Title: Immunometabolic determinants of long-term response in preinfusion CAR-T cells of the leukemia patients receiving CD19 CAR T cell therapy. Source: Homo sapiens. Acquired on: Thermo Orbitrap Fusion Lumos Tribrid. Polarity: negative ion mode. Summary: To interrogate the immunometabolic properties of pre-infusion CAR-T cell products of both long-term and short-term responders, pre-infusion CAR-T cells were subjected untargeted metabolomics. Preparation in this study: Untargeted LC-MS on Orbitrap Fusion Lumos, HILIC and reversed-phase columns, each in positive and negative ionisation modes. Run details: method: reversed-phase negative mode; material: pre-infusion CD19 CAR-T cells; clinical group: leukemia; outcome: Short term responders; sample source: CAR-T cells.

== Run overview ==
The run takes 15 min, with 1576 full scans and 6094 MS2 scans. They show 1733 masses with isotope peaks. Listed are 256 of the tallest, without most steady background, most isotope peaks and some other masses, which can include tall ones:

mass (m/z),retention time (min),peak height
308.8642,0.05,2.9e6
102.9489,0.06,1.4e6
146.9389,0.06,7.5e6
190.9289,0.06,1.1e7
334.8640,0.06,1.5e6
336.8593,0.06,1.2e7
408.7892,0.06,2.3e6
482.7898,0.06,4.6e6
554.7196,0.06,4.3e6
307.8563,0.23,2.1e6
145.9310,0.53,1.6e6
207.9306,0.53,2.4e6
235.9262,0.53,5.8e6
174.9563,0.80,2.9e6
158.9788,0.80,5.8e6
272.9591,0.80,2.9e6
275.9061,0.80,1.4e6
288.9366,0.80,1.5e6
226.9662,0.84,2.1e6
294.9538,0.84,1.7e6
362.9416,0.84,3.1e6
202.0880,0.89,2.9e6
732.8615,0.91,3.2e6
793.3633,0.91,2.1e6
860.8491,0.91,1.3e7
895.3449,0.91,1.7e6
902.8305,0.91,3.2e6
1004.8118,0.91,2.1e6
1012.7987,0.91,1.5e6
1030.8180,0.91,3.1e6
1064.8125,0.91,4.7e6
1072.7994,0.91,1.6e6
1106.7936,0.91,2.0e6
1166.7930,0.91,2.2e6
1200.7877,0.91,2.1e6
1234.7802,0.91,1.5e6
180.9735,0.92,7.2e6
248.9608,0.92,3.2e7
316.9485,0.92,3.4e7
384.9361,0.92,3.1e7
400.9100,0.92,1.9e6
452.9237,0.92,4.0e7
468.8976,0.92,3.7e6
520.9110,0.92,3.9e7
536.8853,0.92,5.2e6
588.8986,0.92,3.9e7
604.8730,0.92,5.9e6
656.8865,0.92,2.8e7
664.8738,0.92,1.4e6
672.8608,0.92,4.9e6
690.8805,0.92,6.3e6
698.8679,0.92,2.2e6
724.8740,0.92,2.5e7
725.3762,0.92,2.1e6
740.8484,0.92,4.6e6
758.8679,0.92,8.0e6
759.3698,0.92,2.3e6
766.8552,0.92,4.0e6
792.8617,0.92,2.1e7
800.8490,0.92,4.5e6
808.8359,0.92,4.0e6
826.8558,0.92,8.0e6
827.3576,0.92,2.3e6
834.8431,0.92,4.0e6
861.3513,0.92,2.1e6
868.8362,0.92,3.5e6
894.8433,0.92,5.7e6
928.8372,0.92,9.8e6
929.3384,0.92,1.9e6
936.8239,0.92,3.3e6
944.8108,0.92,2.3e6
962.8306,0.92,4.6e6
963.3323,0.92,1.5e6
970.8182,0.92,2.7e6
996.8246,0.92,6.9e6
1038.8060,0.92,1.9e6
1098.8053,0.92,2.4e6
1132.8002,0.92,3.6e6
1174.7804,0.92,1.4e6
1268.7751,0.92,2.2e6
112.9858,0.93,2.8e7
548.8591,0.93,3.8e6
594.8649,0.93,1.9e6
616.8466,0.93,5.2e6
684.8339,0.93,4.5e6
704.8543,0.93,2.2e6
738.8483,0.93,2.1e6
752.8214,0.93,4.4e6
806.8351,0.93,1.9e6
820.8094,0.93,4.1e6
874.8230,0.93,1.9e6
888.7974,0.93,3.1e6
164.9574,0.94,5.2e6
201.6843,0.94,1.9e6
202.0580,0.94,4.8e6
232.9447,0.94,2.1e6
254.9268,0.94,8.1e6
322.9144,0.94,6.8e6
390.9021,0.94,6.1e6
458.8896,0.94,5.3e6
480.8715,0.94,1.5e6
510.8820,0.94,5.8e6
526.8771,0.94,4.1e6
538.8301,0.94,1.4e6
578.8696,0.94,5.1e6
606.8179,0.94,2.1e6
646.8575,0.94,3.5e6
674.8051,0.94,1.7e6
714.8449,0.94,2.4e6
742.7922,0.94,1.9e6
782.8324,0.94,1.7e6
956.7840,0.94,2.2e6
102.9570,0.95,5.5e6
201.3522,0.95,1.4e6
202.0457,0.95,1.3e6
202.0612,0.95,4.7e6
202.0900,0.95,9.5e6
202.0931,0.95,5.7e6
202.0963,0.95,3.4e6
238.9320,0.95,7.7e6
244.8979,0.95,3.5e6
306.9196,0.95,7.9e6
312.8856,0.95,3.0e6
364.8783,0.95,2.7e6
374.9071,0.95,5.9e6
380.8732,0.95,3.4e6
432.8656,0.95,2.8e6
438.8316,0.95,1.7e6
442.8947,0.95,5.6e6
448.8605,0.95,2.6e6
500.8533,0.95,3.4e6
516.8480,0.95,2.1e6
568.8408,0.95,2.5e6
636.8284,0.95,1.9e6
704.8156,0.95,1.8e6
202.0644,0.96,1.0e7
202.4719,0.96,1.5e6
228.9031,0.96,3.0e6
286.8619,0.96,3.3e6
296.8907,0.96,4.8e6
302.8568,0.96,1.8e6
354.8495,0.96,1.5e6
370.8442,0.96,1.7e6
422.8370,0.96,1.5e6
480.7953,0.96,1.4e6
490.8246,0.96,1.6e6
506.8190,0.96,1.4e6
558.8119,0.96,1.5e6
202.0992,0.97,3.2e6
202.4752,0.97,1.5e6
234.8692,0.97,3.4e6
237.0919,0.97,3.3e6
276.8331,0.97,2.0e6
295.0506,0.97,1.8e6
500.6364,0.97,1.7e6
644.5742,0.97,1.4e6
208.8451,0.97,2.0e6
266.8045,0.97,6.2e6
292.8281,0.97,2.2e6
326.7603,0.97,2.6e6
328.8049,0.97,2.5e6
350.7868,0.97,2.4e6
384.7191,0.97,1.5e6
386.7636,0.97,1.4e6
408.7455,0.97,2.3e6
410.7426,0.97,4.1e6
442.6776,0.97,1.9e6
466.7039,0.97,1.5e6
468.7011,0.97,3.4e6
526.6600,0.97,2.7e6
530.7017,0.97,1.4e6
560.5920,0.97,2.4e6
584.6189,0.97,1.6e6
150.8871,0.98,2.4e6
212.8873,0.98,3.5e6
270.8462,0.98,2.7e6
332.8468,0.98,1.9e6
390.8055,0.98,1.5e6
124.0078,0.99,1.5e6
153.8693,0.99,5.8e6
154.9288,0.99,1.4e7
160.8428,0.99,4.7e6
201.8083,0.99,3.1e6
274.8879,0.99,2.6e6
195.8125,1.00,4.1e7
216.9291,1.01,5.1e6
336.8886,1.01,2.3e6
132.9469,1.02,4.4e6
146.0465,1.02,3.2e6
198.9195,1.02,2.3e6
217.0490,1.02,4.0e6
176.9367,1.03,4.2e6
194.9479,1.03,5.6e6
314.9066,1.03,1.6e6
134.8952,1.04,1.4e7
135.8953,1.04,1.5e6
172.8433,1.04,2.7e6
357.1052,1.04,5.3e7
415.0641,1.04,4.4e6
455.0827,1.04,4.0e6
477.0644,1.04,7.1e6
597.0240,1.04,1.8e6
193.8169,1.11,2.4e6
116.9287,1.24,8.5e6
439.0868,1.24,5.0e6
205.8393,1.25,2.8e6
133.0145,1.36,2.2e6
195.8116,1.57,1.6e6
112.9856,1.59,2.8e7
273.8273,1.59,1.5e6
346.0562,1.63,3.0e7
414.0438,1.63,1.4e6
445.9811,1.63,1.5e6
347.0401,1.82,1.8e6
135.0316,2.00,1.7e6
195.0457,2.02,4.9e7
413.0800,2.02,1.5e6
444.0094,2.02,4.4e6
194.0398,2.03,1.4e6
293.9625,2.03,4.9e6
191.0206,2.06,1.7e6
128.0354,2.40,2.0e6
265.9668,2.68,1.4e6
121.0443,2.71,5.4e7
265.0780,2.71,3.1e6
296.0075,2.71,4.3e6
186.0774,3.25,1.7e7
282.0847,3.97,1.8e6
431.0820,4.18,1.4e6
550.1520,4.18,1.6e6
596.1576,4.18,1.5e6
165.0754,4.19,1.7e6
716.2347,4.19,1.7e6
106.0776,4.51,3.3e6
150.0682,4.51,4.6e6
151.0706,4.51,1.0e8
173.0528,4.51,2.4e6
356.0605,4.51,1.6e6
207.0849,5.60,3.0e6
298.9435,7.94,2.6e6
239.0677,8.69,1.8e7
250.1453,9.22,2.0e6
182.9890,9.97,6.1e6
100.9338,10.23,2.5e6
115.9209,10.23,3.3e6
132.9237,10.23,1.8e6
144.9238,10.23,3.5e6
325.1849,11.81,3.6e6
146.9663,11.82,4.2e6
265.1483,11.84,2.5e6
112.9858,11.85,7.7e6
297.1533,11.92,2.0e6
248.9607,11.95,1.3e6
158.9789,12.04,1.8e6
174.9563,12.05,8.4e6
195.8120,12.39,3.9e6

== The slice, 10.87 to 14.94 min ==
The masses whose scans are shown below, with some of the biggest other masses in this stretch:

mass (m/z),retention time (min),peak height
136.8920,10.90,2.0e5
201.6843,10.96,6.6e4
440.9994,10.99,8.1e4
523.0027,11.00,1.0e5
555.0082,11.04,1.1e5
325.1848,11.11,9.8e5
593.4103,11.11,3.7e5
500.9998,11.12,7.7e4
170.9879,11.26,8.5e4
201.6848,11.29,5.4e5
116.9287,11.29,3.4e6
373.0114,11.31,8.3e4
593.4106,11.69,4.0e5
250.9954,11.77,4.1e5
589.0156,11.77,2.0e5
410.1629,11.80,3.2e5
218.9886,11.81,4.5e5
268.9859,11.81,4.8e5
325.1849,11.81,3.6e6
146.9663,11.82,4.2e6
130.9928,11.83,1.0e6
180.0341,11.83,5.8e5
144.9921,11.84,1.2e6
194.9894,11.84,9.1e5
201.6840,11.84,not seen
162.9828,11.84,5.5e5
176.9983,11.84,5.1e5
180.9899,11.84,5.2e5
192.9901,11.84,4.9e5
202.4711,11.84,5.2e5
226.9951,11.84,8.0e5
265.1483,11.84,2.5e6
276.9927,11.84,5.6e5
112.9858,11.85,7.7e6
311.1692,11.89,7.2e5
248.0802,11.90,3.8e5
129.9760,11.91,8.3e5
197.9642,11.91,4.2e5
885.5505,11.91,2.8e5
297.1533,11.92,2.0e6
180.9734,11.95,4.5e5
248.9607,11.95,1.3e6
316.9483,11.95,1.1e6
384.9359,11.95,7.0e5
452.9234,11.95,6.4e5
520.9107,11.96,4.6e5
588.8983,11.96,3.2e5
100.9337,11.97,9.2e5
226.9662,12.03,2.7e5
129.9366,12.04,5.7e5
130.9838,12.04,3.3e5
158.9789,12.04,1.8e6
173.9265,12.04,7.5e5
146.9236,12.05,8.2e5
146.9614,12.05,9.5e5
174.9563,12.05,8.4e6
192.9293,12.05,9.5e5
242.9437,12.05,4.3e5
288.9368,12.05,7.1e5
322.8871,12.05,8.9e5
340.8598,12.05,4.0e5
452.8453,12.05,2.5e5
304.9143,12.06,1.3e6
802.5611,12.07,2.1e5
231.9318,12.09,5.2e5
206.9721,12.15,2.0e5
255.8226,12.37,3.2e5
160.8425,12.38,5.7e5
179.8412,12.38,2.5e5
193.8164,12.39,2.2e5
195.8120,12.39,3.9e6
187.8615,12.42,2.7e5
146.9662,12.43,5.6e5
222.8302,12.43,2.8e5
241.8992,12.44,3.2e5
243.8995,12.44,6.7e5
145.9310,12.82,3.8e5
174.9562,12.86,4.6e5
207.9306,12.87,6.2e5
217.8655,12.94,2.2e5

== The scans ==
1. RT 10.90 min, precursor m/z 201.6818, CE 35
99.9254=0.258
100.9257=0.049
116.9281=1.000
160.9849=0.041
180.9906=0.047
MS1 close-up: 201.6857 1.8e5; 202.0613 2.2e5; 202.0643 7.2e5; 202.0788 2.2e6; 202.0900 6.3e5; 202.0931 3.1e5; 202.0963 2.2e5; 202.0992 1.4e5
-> Reads as inorganic or metal-containing ion.

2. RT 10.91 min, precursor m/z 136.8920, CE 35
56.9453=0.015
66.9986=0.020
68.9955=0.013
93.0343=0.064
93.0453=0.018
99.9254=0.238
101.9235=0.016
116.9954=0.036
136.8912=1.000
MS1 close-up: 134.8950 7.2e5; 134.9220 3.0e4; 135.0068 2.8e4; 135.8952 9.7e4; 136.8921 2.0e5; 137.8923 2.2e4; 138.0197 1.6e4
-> Not annotated.

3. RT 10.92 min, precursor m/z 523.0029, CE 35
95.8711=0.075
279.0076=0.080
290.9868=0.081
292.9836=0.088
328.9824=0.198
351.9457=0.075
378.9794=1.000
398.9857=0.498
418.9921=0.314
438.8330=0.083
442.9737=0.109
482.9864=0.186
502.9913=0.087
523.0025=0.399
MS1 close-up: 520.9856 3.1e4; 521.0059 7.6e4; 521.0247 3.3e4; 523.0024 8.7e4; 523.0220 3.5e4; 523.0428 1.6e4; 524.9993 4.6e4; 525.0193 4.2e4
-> Reads as inorganic or metal-containing ion.

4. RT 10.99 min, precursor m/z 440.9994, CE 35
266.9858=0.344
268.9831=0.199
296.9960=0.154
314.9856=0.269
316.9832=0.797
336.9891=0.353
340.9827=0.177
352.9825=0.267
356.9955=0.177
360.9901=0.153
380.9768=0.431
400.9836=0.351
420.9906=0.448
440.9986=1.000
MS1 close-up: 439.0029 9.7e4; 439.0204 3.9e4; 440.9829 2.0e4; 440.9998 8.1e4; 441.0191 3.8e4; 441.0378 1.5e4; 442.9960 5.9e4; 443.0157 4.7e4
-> Precursor loses HF to 420.9906, C2H4O2 to 380.9768.

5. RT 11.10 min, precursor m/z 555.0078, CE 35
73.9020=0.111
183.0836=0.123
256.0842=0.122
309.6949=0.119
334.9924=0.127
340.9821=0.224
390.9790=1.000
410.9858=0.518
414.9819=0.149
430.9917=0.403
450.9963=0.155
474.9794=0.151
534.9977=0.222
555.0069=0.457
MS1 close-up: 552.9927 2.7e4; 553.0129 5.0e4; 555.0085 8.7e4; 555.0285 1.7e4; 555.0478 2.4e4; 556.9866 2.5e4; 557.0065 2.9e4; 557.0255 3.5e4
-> Reads as inorganic or metal-containing ion.

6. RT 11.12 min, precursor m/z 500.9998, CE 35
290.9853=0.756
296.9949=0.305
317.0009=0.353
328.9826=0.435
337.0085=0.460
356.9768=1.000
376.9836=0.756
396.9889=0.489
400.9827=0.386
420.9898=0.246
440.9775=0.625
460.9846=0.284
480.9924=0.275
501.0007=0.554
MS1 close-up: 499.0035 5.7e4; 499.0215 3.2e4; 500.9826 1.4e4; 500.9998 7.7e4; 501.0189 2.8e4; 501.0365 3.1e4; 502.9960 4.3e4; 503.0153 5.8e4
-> Precursor loses HF to 480.9924, C2H4O2 to 440.9775.

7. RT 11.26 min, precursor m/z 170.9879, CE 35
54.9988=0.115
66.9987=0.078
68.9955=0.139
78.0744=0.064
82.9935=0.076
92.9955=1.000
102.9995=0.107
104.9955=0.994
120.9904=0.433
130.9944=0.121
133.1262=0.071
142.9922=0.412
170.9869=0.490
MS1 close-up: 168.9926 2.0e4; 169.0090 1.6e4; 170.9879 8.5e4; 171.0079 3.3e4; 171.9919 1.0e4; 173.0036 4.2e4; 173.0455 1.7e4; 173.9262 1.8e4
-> Tentative composition C5F5O-.
Peak assignments:
  54.9988 C3F-
  66.9987 C4F-
  68.9955 CF3-
  82.9935 C4FO- (CF4 lost)
  92.9955 C3F3- (C2F2O lost)
  104.9955 C4F3- (CF2O lost)
  120.9904 C4F3O- (CF2 lost)
  142.9922 C4F5- (CO lost)
  170.9869 C5F5O- precursor

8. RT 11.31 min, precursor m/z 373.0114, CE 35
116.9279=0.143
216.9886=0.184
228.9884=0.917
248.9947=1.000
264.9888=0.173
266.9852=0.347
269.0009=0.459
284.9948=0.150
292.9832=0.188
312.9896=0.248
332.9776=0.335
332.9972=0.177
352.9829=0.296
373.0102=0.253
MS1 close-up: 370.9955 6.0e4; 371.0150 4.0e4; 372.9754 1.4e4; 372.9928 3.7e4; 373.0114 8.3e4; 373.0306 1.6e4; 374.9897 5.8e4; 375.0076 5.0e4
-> Precursor loses C2H4O2 to 312.9896.

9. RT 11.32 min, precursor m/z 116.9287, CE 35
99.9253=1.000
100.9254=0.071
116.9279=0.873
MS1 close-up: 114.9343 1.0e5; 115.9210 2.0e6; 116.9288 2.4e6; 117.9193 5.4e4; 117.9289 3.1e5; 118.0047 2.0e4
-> Reads as inorganic or metal-containing ion. This scan alone may not settle the call.

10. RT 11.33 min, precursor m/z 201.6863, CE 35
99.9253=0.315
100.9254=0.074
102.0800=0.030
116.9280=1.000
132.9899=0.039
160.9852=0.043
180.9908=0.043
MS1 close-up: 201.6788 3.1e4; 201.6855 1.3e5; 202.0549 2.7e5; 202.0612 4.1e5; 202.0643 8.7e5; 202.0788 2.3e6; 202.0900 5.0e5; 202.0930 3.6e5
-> Reads as inorganic or metal-containing ion. The spectrum may be mixed.

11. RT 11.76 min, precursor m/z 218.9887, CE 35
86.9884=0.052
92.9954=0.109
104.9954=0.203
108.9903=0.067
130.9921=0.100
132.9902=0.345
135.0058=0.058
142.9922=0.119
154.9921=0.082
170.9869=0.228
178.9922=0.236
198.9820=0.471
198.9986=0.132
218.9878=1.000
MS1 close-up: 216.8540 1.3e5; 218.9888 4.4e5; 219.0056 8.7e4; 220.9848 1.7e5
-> Tentative composition C6HF6O2-.
Peak assignments:
  86.9884 C3FO2-
  92.9954 C3F3-
  104.9954 C4F3-
  108.9903 C3F3O-
  130.9921 C3F5- (C3HFO2 lost)
  132.9902 C5F3O- (CHF3O lost)
  142.9922 C4F5- (C2HFO2 lost)
  154.9921 C5F5- (CHFO2 lost)
  170.9869 C5F5O- (CHFO lost)
  198.9820 C6F5O2- (HF lost)
  218.9878 C6HF6O2- precursor
Structure candidates for C6H2F6O2 [M-H]-, most likely first:
  4,4,5,5,6,6-hexafluorocyclohexane-1,3-dione, O=C1CC(=O)C(F)(F)C(F)(F)C1(F)F 8%
  OC1=C(F)C(F)(F)C(F)(F)C(O)=C1F (in silico) 4%
  not listed 88%

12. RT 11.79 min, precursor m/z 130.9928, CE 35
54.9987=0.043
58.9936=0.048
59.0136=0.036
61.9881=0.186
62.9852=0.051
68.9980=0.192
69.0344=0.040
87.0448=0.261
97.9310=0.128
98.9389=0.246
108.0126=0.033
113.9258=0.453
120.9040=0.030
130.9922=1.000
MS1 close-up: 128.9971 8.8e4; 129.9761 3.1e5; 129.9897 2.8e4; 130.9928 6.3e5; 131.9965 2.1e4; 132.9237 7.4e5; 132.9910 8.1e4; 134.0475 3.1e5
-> Not annotated.

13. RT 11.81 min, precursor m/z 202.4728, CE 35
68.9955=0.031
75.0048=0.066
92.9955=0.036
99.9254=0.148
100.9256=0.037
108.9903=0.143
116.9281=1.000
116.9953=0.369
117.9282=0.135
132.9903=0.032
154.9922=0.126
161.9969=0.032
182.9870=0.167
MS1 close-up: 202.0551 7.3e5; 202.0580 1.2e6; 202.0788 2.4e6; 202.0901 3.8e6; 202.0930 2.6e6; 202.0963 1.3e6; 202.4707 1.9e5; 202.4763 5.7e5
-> Reads as multiply charged ion. This ion alone may not settle the call. The spectrum may be mixed.

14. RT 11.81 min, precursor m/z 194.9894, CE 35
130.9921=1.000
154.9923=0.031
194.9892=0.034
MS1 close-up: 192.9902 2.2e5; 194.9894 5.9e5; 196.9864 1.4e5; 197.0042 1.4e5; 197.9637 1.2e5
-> Tentative composition C4HF6O2-.
Peak assignments:
  130.9921 C3F5- (CHFO2 lost)
  194.9892 C4HF6O2- precursor
Structure candidates for C4H2F6O2 [M-H]-, most likely first:
  3,3,3-trifluoro-2-(trifluoromethyl)propanoic acid, O=C(O)C(C(F)(F)F)C(F)(F)F 28%
  not listed 72%

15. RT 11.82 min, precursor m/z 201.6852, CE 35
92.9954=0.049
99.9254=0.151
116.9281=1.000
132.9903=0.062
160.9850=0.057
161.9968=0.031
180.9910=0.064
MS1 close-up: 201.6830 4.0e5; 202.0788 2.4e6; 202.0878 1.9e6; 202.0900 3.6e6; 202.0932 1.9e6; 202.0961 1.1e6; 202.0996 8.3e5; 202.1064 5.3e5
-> Reads as inorganic or metal-containing ion. The spectrum may be mixed.

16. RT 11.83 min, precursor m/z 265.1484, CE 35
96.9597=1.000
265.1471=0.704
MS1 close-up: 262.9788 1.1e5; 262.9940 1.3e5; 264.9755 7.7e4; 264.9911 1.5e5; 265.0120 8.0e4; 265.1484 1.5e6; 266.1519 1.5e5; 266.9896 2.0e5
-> [M-H]- of C12H26O4S; probably Dodecyl sulfate, CCCCCCCCCCCCOS(=O)(=O)O or a near isomer.
Peak assignments:
  96.9597 HO4S-
  265.1471 C12H25O4S- precursor

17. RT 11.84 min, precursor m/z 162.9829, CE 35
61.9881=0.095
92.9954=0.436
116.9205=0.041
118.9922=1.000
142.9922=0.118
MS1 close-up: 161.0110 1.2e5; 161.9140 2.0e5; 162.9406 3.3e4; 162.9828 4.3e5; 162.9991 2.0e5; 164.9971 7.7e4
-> [M-H]- of C3HF5O2, probably PFPrA, O=C(O)C(F)(F)C(F)(F)F.
Peak assignments:
  92.9954 C3F3- (F2O2 lost)
  118.9922 C2F5- (CO2 lost)
Structure candidates for C3HF5O2 [M-H]-, most likely first:
  PFPrA, O=C(O)C(F)(F)C(F)(F)F 79%
  not listed 21%

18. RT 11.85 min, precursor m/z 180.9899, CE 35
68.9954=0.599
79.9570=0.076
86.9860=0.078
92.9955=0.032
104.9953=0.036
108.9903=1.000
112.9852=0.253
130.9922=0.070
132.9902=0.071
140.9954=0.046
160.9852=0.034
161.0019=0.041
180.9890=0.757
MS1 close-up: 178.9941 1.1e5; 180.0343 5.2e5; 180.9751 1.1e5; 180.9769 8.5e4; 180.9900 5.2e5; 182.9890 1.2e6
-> The ion is C4F7-. This ion alone may not settle the call.

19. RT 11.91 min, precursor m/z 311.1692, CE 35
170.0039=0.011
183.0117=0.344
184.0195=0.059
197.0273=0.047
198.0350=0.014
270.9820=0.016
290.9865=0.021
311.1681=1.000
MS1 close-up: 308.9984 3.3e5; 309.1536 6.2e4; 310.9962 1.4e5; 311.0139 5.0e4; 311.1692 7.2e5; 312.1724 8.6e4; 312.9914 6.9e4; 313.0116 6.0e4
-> Ion C17H27O3S-, likely [M-H]- of C17H28O3S; structure open. Likely class: Benzene and substituted derivatives.
Peak assignments:
  183.0117 C8H7O3S-
  184.0195 C8H8O3S-•
  197.0273 C9H9O3S-
  311.1681 C17H27O3S- precursor
Structure candidates for C17H28O3S [M-H]-, most likely first:
  4-undecan-2-ylbenzenesulfonic acid, CCCCCCCCCC(C)c1ccc(S(=O)(=O)O)cc1 19%
  not listed 81%

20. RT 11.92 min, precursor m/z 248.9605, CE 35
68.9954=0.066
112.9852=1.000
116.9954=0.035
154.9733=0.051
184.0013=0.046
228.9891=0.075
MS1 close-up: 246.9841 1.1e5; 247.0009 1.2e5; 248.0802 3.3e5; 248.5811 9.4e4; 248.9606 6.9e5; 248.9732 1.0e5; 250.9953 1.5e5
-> Probably not a sample metabolite as such: salt cluster ion, C4O4F6Na-.

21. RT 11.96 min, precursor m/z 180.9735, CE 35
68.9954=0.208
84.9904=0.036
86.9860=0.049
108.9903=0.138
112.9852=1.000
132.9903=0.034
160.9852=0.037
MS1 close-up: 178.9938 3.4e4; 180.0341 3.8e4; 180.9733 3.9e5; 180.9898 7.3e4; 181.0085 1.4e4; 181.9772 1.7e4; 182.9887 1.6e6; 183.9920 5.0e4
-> [M-H+HCOONa]- of C2HF3O2, probably Trifluoroacetic acid, O=C(O)C(F)(F)F. This ion alone may not settle the call.
Peak assignments:
  68.9954 CF3-
  86.9860 CHFNaO2- (C2F2O2 lost)
  112.9852 C2F3O2- (CHNaO2 lost)

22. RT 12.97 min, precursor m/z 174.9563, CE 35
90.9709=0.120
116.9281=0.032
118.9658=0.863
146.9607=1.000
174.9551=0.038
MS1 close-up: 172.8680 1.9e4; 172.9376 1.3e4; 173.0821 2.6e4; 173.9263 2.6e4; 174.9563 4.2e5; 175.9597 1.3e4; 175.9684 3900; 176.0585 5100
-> Probably not a sample metabolite as such: calcium adduct ion, CaC3H3O6-.

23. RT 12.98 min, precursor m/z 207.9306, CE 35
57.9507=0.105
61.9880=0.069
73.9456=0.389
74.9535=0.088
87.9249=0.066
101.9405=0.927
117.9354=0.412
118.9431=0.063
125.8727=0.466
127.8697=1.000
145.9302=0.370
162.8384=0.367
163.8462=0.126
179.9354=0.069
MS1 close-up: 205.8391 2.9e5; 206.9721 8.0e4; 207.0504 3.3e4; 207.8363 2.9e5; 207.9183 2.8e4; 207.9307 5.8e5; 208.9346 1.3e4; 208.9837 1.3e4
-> Reads as inorganic or metal-containing ion.

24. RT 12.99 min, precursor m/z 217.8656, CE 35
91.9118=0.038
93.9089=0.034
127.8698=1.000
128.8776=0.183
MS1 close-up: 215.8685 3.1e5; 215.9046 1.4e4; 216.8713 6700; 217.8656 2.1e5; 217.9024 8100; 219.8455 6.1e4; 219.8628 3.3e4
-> Reads as inorganic or metal-containing ion.

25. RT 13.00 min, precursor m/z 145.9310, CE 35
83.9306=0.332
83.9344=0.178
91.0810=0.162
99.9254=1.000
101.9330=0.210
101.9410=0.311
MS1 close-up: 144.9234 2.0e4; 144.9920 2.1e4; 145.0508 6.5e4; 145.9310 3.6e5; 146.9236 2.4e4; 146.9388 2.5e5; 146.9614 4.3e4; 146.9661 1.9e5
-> Reads as inorganic or metal-containing ion.

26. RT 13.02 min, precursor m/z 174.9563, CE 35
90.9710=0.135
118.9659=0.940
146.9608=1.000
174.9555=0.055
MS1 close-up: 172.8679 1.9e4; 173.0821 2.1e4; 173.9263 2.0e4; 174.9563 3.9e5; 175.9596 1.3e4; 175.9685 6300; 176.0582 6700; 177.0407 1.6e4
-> Probably not a sample metabolite as such: calcium adduct ion, CaC3H3O6-.

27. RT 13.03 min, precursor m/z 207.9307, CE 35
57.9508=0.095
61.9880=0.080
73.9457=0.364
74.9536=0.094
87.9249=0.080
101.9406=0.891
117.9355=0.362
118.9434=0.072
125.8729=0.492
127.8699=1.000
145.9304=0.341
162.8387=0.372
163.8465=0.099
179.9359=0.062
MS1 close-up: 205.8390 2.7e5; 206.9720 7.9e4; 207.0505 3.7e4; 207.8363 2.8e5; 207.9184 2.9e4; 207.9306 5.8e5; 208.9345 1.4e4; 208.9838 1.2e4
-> Reads as inorganic or metal-containing ion.

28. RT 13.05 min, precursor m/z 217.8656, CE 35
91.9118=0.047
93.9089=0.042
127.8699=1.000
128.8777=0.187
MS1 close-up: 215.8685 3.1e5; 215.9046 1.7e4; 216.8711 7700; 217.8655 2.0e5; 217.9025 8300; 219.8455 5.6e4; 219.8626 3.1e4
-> Reads as inorganic or metal-containing ion.

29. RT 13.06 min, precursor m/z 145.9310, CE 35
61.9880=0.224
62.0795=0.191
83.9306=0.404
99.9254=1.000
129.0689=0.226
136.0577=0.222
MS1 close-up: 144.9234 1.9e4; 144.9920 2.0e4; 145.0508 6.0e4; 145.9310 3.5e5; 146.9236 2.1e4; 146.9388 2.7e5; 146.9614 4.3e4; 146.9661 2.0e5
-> Reads as inorganic or metal-containing ion. This scan alone may not settle the call.

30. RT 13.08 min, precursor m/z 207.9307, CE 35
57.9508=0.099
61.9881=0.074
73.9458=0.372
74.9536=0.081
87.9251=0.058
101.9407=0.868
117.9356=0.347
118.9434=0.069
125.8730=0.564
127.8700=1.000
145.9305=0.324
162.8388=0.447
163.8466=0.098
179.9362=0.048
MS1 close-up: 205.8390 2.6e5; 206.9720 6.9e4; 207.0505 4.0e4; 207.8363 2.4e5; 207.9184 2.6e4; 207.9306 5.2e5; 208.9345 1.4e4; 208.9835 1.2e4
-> Reads as inorganic or metal-containing ion.

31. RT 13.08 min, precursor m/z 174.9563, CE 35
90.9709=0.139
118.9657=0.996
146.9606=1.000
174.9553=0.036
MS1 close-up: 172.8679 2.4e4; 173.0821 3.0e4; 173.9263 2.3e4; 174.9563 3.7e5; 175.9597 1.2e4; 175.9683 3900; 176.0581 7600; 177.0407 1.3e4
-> Probably not a sample metabolite as such: calcium adduct ion, CaC3H3O6-.

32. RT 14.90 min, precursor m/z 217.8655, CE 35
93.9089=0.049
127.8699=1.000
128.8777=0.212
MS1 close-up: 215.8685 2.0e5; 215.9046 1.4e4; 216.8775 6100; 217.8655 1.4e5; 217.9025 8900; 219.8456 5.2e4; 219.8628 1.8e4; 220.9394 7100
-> Reads as inorganic or metal-containing ion.

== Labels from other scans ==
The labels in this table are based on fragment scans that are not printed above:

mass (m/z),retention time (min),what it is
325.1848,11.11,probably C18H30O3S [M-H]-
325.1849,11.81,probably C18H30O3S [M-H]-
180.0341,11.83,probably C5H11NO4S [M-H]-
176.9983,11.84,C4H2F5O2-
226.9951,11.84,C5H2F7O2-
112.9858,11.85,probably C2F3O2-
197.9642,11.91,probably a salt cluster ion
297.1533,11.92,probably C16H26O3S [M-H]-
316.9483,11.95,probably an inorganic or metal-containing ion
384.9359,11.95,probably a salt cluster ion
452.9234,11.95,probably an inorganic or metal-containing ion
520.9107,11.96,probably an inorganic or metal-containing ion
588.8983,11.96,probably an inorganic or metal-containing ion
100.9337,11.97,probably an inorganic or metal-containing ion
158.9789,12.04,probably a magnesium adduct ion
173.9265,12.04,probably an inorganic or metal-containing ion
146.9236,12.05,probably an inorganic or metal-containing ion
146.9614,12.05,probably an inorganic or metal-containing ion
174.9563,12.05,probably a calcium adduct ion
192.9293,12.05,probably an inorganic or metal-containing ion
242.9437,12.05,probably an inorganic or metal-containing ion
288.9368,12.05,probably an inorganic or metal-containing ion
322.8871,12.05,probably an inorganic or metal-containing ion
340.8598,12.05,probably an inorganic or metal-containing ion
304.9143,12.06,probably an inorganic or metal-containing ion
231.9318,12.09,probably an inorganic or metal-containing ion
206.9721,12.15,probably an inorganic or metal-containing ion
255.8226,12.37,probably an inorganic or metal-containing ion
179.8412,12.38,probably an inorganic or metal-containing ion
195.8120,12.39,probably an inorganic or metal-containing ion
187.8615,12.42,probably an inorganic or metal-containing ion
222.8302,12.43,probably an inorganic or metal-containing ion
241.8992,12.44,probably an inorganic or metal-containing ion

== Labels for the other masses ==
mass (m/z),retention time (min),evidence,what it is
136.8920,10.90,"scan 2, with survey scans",probably an isotope peak of 134.8949
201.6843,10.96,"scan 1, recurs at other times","probably an inorganic or metal-containing ion (perhaps background, or a peak's tail)"
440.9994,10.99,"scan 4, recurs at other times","unknown (perhaps background, or a peak's tail)"
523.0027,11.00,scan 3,probably an inorganic or metal-containing ion
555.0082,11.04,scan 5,probably an inorganic or metal-containing ion
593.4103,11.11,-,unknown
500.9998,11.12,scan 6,unknown
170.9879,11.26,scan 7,tentatively C5F5O-
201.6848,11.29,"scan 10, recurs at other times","probably an inorganic or metal-containing ion (perhaps background, or a peak's tail)"
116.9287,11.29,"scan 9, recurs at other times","probably an inorganic or metal-containing ion (perhaps background, or a peak's tail)"
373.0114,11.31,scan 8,unknown
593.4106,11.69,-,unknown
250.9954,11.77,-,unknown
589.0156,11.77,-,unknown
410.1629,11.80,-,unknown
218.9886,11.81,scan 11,tentatively C6HF6O2-
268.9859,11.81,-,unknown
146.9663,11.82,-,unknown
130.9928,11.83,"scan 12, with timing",probably an in-source fragment of the molecule that gives 194.9894 (tentatively C4HF6O2-)
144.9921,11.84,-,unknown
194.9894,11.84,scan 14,tentatively C4HF6O2-
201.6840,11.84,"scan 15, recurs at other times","probably an inorganic or metal-containing ion (not in the survey scan, so doubtful) (perhaps background, or a peak's tail)"
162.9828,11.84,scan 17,"likely PFPrA, C3HF5O2 [M-H]-"
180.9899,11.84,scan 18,probably C4F7-
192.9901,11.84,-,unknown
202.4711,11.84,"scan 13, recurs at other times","probably a multiply charged ion (perhaps background, or a peak's tail)"
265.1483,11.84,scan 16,"likely Dodecyl sulfate or an isomer, C12H26O4S [M-H]-, usually a lab contaminant"
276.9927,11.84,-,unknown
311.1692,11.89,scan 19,probably C17H28O3S [M-H]-
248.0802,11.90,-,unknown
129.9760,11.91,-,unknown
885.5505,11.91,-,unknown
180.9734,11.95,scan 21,"likely Trifluoroacetic acid, C2HF3O2 [M-H+HCOONa]-, usually a lab contaminant"
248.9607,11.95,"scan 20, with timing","probably [2M+Na-2H]- of the molecule that gives 180.9734 (likely Trifluoroacetic acid), usually a lab contaminant"
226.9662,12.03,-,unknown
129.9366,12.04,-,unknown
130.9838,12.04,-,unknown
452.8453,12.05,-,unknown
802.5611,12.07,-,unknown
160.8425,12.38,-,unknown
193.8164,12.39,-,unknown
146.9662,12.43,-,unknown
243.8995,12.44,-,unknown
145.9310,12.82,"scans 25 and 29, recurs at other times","probably an inorganic or metal-containing ion (perhaps background, or a peak's tail)"
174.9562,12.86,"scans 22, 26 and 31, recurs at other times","probably a calcium adduct ion (perhaps background, or a peak's tail)"
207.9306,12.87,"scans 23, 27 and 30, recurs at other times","probably an inorganic or metal-containing ion (perhaps background, or a peak's tail)"
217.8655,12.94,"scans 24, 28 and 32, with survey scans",probably an isotope peak of 215.8685

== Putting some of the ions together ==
- At 11.95 min, 2 masses probably come from one molecule, likely Trifluoroacetic acid (C2HF3O2), usually a lab contaminant: 180.9734 [M-H+HCOONa]- and 248.9607 [2M+Na-2H]-.